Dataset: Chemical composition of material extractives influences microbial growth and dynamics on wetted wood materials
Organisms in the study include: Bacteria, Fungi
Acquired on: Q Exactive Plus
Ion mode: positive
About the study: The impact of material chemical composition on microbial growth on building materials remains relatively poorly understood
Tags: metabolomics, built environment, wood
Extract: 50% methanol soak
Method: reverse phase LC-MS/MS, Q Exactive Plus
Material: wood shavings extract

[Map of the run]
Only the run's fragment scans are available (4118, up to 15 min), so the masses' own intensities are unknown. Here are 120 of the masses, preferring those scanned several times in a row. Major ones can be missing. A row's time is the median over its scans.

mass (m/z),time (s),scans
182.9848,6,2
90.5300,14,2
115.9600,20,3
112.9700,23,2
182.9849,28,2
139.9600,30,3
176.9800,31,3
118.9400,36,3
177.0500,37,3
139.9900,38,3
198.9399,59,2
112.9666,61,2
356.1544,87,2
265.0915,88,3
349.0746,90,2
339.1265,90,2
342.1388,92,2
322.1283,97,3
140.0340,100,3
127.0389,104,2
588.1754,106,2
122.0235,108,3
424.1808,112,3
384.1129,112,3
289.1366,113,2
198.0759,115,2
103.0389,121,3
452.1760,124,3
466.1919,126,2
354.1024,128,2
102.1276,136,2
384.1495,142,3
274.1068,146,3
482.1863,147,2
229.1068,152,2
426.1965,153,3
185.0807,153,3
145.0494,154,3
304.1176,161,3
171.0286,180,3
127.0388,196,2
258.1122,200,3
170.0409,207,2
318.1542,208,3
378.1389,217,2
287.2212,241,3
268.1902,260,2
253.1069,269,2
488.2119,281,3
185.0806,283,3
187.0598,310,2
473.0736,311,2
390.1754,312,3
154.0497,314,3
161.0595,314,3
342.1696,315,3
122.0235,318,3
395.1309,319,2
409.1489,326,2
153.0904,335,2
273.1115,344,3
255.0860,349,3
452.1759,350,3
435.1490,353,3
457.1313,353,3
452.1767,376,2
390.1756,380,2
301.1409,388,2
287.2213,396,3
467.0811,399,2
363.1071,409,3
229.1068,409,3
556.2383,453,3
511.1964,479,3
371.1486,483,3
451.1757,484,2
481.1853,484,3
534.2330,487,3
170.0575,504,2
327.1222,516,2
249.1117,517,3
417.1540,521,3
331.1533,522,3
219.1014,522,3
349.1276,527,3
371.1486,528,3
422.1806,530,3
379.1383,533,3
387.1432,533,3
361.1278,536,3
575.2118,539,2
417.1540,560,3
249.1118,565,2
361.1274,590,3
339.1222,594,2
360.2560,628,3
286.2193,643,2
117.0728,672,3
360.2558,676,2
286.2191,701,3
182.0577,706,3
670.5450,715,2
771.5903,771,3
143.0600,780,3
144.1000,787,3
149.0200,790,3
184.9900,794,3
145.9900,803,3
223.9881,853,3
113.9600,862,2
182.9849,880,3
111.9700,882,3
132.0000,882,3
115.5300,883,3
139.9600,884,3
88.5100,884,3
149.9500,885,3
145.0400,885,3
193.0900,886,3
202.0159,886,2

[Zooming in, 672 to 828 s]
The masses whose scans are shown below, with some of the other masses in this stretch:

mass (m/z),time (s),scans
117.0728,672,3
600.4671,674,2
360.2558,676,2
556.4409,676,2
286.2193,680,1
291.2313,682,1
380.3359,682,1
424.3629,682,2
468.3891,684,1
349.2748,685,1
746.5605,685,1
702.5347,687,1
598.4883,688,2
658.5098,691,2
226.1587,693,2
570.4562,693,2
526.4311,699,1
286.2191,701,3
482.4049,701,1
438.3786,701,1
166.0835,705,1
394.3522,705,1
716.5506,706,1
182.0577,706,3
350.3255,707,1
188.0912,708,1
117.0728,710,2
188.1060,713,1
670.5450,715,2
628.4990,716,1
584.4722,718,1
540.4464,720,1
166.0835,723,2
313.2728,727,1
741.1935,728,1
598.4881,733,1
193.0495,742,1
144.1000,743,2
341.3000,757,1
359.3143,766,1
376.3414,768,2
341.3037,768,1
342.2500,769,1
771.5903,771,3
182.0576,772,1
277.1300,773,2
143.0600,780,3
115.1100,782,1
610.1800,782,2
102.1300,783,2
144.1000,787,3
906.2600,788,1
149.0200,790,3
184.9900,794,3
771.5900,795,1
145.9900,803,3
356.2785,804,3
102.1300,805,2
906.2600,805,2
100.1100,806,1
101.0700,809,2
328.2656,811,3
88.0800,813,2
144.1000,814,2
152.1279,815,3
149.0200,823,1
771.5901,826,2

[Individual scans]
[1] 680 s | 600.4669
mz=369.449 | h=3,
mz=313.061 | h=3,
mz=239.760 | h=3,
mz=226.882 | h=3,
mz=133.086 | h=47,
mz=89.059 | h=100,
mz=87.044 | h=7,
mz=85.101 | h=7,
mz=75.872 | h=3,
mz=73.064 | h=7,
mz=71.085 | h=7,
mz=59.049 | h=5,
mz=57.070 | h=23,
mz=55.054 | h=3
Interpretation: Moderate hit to Polidocanol, CCCCCCCCCCCCOCCOCCOCCOCCOCCOCCOCCOCCOCCO; C30H62O10 as [M+NH4]+. The formula is firmer than the structure. Branching and double-bond position are not determined by this spectrum. (Organic oxygen compounds / Organooxygen compounds).
Annotated peaks: 57.070 = C4H9+ | 71.085 = C5H11+ | 73.064 = C4H9O+ | 85.101 = C6H13+ | 89.059 = C4H9O2+ | 133.086 = C6H13O3+

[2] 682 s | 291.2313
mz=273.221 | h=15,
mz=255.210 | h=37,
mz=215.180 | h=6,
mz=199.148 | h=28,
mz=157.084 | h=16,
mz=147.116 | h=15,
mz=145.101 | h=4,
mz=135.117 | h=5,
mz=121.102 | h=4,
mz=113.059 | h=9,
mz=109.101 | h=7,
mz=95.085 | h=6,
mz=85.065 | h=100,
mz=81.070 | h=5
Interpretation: Ion formula C19H31O2+; adduct and structure open.
Annotated peaks: 81.070 = C6H9+ | 85.065 = C5H9O+ | 95.085 = C7H11+ | 109.101 = C8H13+ | 113.059 = C6H9O2+ | 121.102 = C9H13+ | 135.117 = C10H15+ | 145.101 = C11H13+ | 147.116 = C11H15+ | 255.210 = C19H27+ | 273.221 = C19H29O+

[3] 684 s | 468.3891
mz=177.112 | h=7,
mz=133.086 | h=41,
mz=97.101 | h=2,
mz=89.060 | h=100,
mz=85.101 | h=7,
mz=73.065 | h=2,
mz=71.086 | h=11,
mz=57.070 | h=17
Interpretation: [M+NH4]+ of C24H50O7; a weak lead is Hexaethylene glycol monododecyl ether, CCCCCCCCCCCCOCCOCCOCCOCCOCCOCCO or something close to it.
Annotated peaks: 57.070 = C4H9+ | 71.086 = C5H11+ | 85.101 = C6H13+

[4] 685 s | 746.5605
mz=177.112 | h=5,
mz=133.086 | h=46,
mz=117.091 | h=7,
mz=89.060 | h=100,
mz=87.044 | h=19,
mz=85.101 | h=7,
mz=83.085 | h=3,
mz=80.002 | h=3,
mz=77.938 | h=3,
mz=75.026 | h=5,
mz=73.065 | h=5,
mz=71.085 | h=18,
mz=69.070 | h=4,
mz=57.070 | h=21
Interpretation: Likely formula C37H76O13 ([M+NH4]+, ion C37H80NO13+). Likely class: Organooxygen compounds.
Annotated peaks: 57.070 = C4H9+ | 71.085 = C5H11+ | 73.065 = C4H9O+ | 85.101 = C6H13+ | 87.044 = C4H7O2+ | 89.060 = C4H9O2+ | 117.091 = C6H13O2+ | 133.086 = C6H13O3+ | 177.112 = C8H17O4+

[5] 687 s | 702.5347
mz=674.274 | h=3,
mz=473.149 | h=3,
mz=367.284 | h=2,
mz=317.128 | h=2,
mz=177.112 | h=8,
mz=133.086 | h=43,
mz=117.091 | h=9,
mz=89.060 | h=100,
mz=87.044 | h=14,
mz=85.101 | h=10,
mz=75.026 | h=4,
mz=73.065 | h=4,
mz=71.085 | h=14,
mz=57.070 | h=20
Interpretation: Likely formula C35H72O12 ([M+NH4]+, ion C35H76NO12+). Likely class: Organooxygen compounds.
Annotated peaks: 57.070 = C4H9+ | 71.085 = C5H11+ | 73.065 = C4H9O+ | 85.101 = C6H13+ | 87.044 = C4H7O2+ | 89.060 = C4H9O2+ | 117.091 = C6H13O2+ | 133.086 = C6H13O3+ | 177.112 = C8H17O4+

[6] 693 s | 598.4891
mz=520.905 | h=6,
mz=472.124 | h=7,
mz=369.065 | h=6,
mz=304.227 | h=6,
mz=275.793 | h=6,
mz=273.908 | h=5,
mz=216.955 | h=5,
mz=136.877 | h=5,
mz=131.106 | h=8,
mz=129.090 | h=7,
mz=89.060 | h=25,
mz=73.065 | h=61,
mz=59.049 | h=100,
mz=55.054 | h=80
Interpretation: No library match. No formula scored well. Low-mass fragments fit 89.060 C4H9O2+, 73.065 C4H9O+, 59.049 C3H7O+, 55.054 C4H7+.

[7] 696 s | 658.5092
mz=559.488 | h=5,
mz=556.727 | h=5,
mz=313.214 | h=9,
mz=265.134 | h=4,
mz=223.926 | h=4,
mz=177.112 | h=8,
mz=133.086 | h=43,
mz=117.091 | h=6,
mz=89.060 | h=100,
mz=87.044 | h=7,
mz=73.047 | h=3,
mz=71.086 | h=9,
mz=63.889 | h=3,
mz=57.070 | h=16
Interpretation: [M+NH4]+ of C33H68O11; a weak lead is C13-Alcohol-10-ethoxylate, CCCCCCCCCCCCCOCCOCCOCCOCCOCCOCCOCCOCCOCCOCCO or something close to it.
Annotated peaks: 57.070 = C4H9+ | 71.086 = C5H11+ | 87.044 = C4H7O2+ | 89.060 = C4H9O2+ | 117.091 = C6H13O2+ | 133.086 = C6H13O3+ | 177.112 = C8H17O4+
Ranked candidates for C33H68O11 [M+NH4]+: C13-Alcohol-10-ethoxylate, CCCCCCCCCCCCCOCCOCCOCCOCCOCCOCCOCCOCCOCCOCCO (0.38) | CC(C)CCCCCCCCCCOCCOCCOCCOCCOCCOCCOCCOCCOCCOCCO (0.04) | none of these (0.58)

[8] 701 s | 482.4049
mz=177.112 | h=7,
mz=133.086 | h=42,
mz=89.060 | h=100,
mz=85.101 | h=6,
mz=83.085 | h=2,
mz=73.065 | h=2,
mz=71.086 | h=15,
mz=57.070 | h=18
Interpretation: Likely formula C25H52O7 ([M+NH4]+, ion C25H56NO7+). Likely class: Organooxygen compounds.
Annotated peaks: 57.070 = C4H9+ | 71.086 = C5H11+ | 85.101 = C6H13+

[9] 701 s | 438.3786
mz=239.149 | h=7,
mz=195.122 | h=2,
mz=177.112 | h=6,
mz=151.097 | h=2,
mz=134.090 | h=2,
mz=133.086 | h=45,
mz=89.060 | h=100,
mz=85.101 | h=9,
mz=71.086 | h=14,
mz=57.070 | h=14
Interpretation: Likely formula C23H48O6 ([M+NH4]+, ion C23H52NO6+). Likely class: Organooxygen compounds.
Annotated peaks: 57.070 = C4H9+ | 71.086 = C5H11+ | 85.101 = C6H13+ | 239.149 = C10H23O6+

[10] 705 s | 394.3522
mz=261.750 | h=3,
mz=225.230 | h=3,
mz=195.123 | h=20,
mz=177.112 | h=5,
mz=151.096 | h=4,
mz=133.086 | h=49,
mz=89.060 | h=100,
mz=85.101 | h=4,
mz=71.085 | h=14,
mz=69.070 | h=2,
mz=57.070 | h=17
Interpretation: Likely formula C21H44O5 ([M+NH4]+, ion C21H48NO5+).
Annotated peaks: 57.070 = C4H9+ | 71.085 = C5H11+ | 151.096 = C6H15O4+ | 195.123 = C8H19O5+

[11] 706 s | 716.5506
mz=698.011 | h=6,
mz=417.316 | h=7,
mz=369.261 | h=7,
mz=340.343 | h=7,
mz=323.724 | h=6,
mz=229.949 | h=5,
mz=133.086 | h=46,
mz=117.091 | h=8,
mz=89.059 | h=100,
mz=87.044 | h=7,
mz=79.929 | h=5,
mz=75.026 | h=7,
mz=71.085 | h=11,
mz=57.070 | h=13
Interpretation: [M+NH4]+ of C36H74O12; a weak lead is CCCCCCCCCCCCCCOCCOCCOCCOCCOCCOCCOCCOCCOCCOCCOCCO or something close to it. Likely class: Organooxygen compounds.
Annotated peaks: 57.070 = C4H9+ | 71.085 = C5H11+ | 87.044 = C4H7O2+ | 89.059 = C4H9O2+ | 117.091 = C6H13O2+ | 133.086 = C6H13O3+

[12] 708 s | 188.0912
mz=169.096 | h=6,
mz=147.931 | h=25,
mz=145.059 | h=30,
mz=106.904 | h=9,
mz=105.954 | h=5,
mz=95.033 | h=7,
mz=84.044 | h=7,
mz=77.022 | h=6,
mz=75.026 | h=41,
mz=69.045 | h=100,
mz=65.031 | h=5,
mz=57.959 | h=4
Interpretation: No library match. No formula scored well. Low-mass fragments fit 84.044 C4H6NO+, 69.045 C3H5N2+.

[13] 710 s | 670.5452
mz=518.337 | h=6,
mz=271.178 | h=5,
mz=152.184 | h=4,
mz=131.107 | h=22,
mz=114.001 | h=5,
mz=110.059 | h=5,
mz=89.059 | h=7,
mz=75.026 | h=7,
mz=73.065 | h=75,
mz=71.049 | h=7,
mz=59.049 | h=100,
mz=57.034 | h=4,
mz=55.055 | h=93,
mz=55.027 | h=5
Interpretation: Likely formula C35H72O10 ([M+NH4]+, ion C35H76NO10+).
Annotated peaks: 55.055 = C4H7+ | 57.034 = C3H5O+ | 59.049 = C3H7O+ | 71.049 = C4H7O+ | 73.065 = C4H9O+ | 131.107 = C7H15O2+
Ranked candidates for C35H72O10 [M+NH4]+: OCCCCOCCCCOCCCCOCCCCOCCCCOCCCCOCCCCOCCCCOCCCO (in silico) (0.18) | none of these (0.82)

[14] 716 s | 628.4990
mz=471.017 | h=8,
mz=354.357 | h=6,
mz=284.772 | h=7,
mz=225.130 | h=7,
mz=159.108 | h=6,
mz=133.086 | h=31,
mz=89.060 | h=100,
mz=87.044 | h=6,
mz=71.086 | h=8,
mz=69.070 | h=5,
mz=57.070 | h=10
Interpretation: [M+NH4]+ of C32H66O10; a weak lead is CCCCCCCCCCCCCCOCCOCCOCCOCCOCCOCCOCCOCCOCCO or something close to it. Likely class: Organooxygen compounds.
Annotated peaks: 57.070 = C4H9+ | 69.070 = C5H9+ | 71.086 = C5H11+ | 87.044 = C4H7O2+ | 89.060 = C4H9O2+ | 133.086 = C6H13O3+

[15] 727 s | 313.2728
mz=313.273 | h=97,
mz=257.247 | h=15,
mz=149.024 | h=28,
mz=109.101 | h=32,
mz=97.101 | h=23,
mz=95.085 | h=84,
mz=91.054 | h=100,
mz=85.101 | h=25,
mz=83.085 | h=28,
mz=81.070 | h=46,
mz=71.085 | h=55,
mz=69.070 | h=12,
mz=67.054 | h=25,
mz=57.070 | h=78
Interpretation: Ion formula C19H37O3+; adduct and structure open.
Annotated peaks: 57.070 = C4H9+ | 67.054 = C5H7+ | 69.070 = C5H9+ | 71.085 = C5H11+ | 81.070 = C6H9+ | 83.085 = C6H11+ | 85.101 = C6H13+ | 91.054 = C7H7+ | 95.085 = C7H11+ | 97.101 = C7H13+ | 109.101 = C8H13+ | 257.247 = C16H33O2+ | 313.273 = precursor

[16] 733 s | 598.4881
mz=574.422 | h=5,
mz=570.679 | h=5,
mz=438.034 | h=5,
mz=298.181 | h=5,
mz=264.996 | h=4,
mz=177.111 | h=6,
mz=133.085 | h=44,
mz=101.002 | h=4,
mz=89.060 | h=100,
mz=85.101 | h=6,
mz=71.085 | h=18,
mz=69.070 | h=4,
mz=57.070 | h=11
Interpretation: [M+NH4]+ of C31H64O9; a weak lead is CCCCCCCCCCCCCCCOCCOCCOCCOCCOCCOCCOCCOCCO or something close to it. Likely class: Organooxygen compounds.
Annotated peaks: 57.070 = C4H9+ | 69.070 = C5H9+ | 71.085 = C5H11+ | 85.101 = C6H13+

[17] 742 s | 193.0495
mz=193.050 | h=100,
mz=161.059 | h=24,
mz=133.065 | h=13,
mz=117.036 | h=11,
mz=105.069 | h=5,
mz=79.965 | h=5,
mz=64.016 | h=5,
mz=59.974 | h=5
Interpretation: Ion formula C10H9O4+; adduct and structure open.

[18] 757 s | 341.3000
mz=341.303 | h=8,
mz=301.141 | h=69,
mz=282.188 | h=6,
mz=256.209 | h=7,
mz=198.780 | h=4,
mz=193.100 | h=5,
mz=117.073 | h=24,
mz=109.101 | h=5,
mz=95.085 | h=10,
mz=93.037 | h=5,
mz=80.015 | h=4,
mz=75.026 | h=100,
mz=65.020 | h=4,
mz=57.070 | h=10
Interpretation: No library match. No formula scored well. Low-mass fragments fit 109.101 C8H13+, 95.085 C7H11+, 57.070 C4H9+.

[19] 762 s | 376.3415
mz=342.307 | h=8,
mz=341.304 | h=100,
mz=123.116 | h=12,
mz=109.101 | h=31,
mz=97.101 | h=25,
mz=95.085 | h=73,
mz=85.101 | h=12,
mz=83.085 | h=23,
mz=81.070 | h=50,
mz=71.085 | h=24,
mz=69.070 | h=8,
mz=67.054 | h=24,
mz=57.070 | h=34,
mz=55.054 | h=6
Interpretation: [M+NH4]+ of C21H42O4. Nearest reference: MG 18:0; the fit is partial. The spectrum gives chain length, not branching or attachment site.
Annotated peaks: 71.085 = C5H11+ | 81.070 = C6H9+ | 83.085 = C6H11+ | 85.101 = C6H13+ | 95.085 = C7H11+ | 97.101 = C7H13+ | 109.101 = C8H13+ | 123.116 = C9H15+ | 341.304 = C21H41O3+

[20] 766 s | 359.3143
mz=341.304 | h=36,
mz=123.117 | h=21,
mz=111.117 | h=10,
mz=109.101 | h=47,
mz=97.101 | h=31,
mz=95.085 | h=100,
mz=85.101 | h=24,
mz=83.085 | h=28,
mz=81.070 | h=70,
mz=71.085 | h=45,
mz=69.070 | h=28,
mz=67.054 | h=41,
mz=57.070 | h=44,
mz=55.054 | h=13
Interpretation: Appears at about the same time as scan 19, and together they fit one molecule, C21H42O4, as [M+NH4]+ there and [M+H]+ here. [M+H]+ of MG 18:0, C21H42O4; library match, given at the level the spectrum supports. Branching and the place of the chain on the backbone are not determined.
Annotated peaks: 55.054 = C4H7+ | 57.070 = C4H9+ | 67.054 = C5H7+ | 69.070 = C5H9+ | 71.085 = C5H11+ | 81.070 = C6H9+ | 83.085 = C6H11+ | 85.101 = C6H13+ | 95.085 = C7H11+ | 97.101 = C7H13+ | 109.101 = C8H13+ | 111.117 = C8H15+ | 123.117 = C9H15+ | 341.304 = C21H41O3+

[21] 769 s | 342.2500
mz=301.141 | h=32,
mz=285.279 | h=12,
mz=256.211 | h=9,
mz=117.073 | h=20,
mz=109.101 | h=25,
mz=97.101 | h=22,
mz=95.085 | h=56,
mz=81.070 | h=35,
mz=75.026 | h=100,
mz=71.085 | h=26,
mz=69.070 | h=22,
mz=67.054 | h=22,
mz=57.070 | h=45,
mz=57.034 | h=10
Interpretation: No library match. No formula scored well. Low-mass fragments fit 109.101 C8H13+, 97.101 C7H13+, 95.085 C7H11+, 81.070 C6H9+, 71.085 C5H11+, 69.070 C5H9+, 67.054 C5H7+, 57.070 C4H9+, 57.034 C3H5O+.

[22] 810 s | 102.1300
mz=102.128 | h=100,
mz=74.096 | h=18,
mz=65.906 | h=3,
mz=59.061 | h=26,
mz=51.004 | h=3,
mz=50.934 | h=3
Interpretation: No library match. No formula scored well.

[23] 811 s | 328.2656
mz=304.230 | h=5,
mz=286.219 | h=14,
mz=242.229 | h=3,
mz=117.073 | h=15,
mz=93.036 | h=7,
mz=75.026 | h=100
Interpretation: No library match. Tentative formulas, best first: C19H38NOS+, score 0.61. Top candidate: [M+H]+ of C19H37NOS. If C19H38NOS+: fragments: 286.219 C16H32NOS+, 117.073 C6H13S+, 93.036 C3H9OS+, 75.026 C3H7S+. Precursor loses C3H6 to 286.219.

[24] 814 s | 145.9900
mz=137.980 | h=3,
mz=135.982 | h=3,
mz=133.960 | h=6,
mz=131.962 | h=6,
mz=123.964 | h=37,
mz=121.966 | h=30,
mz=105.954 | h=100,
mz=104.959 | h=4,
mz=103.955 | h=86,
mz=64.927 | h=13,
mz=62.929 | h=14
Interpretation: Reads as inorganic or metal-containing ion.

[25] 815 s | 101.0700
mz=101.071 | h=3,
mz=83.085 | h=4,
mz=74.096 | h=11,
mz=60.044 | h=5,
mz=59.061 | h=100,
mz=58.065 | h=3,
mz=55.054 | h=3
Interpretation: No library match. No formula scored well. Precursor loses C2H2O to 59.061. Low-mass fragments fit 60.044 C2H6NO+, 59.061 C2H7N2+.

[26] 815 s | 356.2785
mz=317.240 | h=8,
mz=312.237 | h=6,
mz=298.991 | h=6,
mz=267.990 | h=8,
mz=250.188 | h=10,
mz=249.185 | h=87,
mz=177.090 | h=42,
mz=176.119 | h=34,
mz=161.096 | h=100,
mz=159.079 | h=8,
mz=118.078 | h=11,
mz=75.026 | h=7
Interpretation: [M+NH4]+ of C20H34O4; best candidate, uncertain: 1,4-bis(2-tert-butylperoxypropan-2-yl)benzene, CC(C)(C)OOC(C)(C)c1ccc(C(C)(C)OOC(C)(C)C)cc1.
Annotated peaks: 118.078 = C9H10+• | 159.079 = C11H11O+ | 161.096 = C11H13O+ | 176.119 = C12H16O+• | 177.090 = C11H13O2+
Ranked candidates for C20H34O4 [M+NH4]+: 1,4-bis(2-tert-butylperoxypropan-2-yl)benzene, CC(C)(C)OOC(C)(C)c1ccc(C(C)(C)OOC(C)(C)C)cc1 (0.56) | none of these (0.44)

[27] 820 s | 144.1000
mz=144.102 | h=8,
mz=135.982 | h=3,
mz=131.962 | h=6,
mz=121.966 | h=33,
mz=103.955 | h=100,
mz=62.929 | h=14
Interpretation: Reads as inorganic or metal-containing ion.

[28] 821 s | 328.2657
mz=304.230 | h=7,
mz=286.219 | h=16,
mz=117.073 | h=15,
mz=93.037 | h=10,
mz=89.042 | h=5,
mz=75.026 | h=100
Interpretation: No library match. Tentative formulas, best first: C19H38NOS+, score 0.41. Precursor loses C3H6 to 286.219.

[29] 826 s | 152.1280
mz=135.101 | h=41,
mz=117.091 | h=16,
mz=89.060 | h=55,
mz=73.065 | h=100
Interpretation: Likely 2-(2-Ethoxyethoxy)ethanol, CCOCCOCCO (C6H14O3, [M+NH4]+). Likely class: Organooxygen compounds.
Annotated peaks: 73.065 = C4H9O+ | 89.060 = C4H9O2+ | 117.091 = C6H13O2+ | 135.101 = C6H15O3+
Ranked candidates for C6H14O3 [M+NH4]+: 2-(2-Ethoxyethoxy)ethanol, CCOCCOCCO (0.81) | none of these (0.19)

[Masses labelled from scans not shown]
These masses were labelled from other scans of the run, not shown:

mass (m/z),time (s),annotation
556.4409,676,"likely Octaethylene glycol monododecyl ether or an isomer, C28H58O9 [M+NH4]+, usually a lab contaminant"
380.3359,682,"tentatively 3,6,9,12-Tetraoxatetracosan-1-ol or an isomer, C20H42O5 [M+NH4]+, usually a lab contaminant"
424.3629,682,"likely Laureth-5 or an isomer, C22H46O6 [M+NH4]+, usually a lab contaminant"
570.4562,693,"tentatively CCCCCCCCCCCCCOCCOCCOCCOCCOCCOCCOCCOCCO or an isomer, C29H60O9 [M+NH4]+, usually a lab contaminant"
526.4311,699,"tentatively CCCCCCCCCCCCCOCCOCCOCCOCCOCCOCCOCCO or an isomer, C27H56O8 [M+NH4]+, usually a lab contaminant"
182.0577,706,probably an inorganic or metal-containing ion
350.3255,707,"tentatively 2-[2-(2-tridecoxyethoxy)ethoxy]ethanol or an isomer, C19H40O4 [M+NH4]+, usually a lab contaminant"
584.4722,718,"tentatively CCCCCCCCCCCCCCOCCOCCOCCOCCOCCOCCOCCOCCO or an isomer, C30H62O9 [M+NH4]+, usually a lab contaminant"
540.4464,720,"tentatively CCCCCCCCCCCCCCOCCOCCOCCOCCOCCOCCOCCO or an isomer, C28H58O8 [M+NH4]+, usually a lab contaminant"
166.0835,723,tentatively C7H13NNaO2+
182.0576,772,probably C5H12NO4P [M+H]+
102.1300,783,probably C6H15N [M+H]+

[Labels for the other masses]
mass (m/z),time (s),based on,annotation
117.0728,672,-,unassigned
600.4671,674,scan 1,"tentatively Polidocanol or an isomer, C30H62O10 [M+NH4]+, usually a lab contaminant"
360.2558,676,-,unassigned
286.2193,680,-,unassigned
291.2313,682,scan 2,C19H31O2+
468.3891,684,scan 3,"tentatively Hexaethylene glycol monododecyl ether or an isomer, C24H50O7 [M+NH4]+, usually a lab contaminant"
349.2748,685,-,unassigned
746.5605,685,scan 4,probably C37H76O13 [M+NH4]+
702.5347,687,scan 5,probably C35H72O12 [M+NH4]+
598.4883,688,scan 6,unassigned
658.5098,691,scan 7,"tentatively C13-Alcohol-10-ethoxylate or an isomer, C33H68O11 [M+NH4]+, usually a lab contaminant"
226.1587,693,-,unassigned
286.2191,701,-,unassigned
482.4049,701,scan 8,"probably C25H52O7 [M+NH4]+, in a PEG-type series, so probably a contaminant"
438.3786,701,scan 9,"probably C23H48O6 [M+NH4]+, in a PEG-type series, so probably a contaminant"
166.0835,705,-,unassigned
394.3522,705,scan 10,"probably C21H44O5 [M+NH4]+, in a PEG-type series, so probably a contaminant"
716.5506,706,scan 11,"tentatively CCCCCCCCCCCCCCOCCOCCOCCOCCOCCOCCOCCOCCOCCOCCOCCO or an isomer, C36H74O12 [M+NH4]+, usually a lab contaminant"
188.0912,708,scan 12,unassigned
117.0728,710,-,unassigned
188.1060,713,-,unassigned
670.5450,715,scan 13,probably C35H72O10 [M+NH4]+
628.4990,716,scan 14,"tentatively CCCCCCCCCCCCCCOCCOCCOCCOCCOCCOCCOCCOCCOCCO or an isomer, C32H66O10 [M+NH4]+, usually a lab contaminant"
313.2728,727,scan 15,C19H37O3+
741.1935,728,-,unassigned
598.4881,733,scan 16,"tentatively CCCCCCCCCCCCCCCOCCOCCOCCOCCOCCOCCOCCOCCO or an isomer, C31H64O9 [M+NH4]+, usually a lab contaminant"
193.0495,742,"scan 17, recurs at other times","probably C10H9O4+ (perhaps background, or a peak's tail)"
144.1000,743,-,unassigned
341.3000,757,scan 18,unassigned
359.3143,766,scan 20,"putatively MG 18:0, C21H42O4 [M+H]+"
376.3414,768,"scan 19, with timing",probably [M+NH4]+ of the molecule that gives 359.3143 (putatively MG 18:0)
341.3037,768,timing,probably [M+H-H2O]+ of the molecule that gives 359.3143 (putatively MG 18:0)
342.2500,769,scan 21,unassigned
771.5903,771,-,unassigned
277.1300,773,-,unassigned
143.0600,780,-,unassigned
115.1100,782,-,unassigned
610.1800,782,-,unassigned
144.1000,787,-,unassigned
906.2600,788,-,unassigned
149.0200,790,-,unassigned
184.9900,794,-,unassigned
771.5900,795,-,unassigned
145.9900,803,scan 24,probably an inorganic or metal-containing ion
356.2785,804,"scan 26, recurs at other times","tentatively 1,4-bis(2-tert-butylperoxypropan-2-yl)benzene, C20H34O4 [M+NH4]+, usually a lab contaminant (perhaps background, or a peak's tail)"
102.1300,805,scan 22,unassigned
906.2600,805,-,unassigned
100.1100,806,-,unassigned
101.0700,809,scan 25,unassigned
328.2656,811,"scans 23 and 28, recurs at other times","unassigned (perhaps background, or a peak's tail)"
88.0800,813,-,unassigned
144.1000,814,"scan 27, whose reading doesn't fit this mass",unassigned
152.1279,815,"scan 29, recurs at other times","likely 2-(2-Ethoxyethoxy)ethanol, C6H14O3 [M+NH4]+, usually a lab contaminant (perhaps background, or a peak's tail)"
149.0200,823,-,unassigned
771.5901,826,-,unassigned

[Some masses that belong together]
- At 766 s, 3 masses probably come from one molecule, putatively MG 18:0 (C21H42O4): 359.3143 [M+H]+, 376.3414 [M+NH4]+ and 341.3037 [M+H-H2O]+.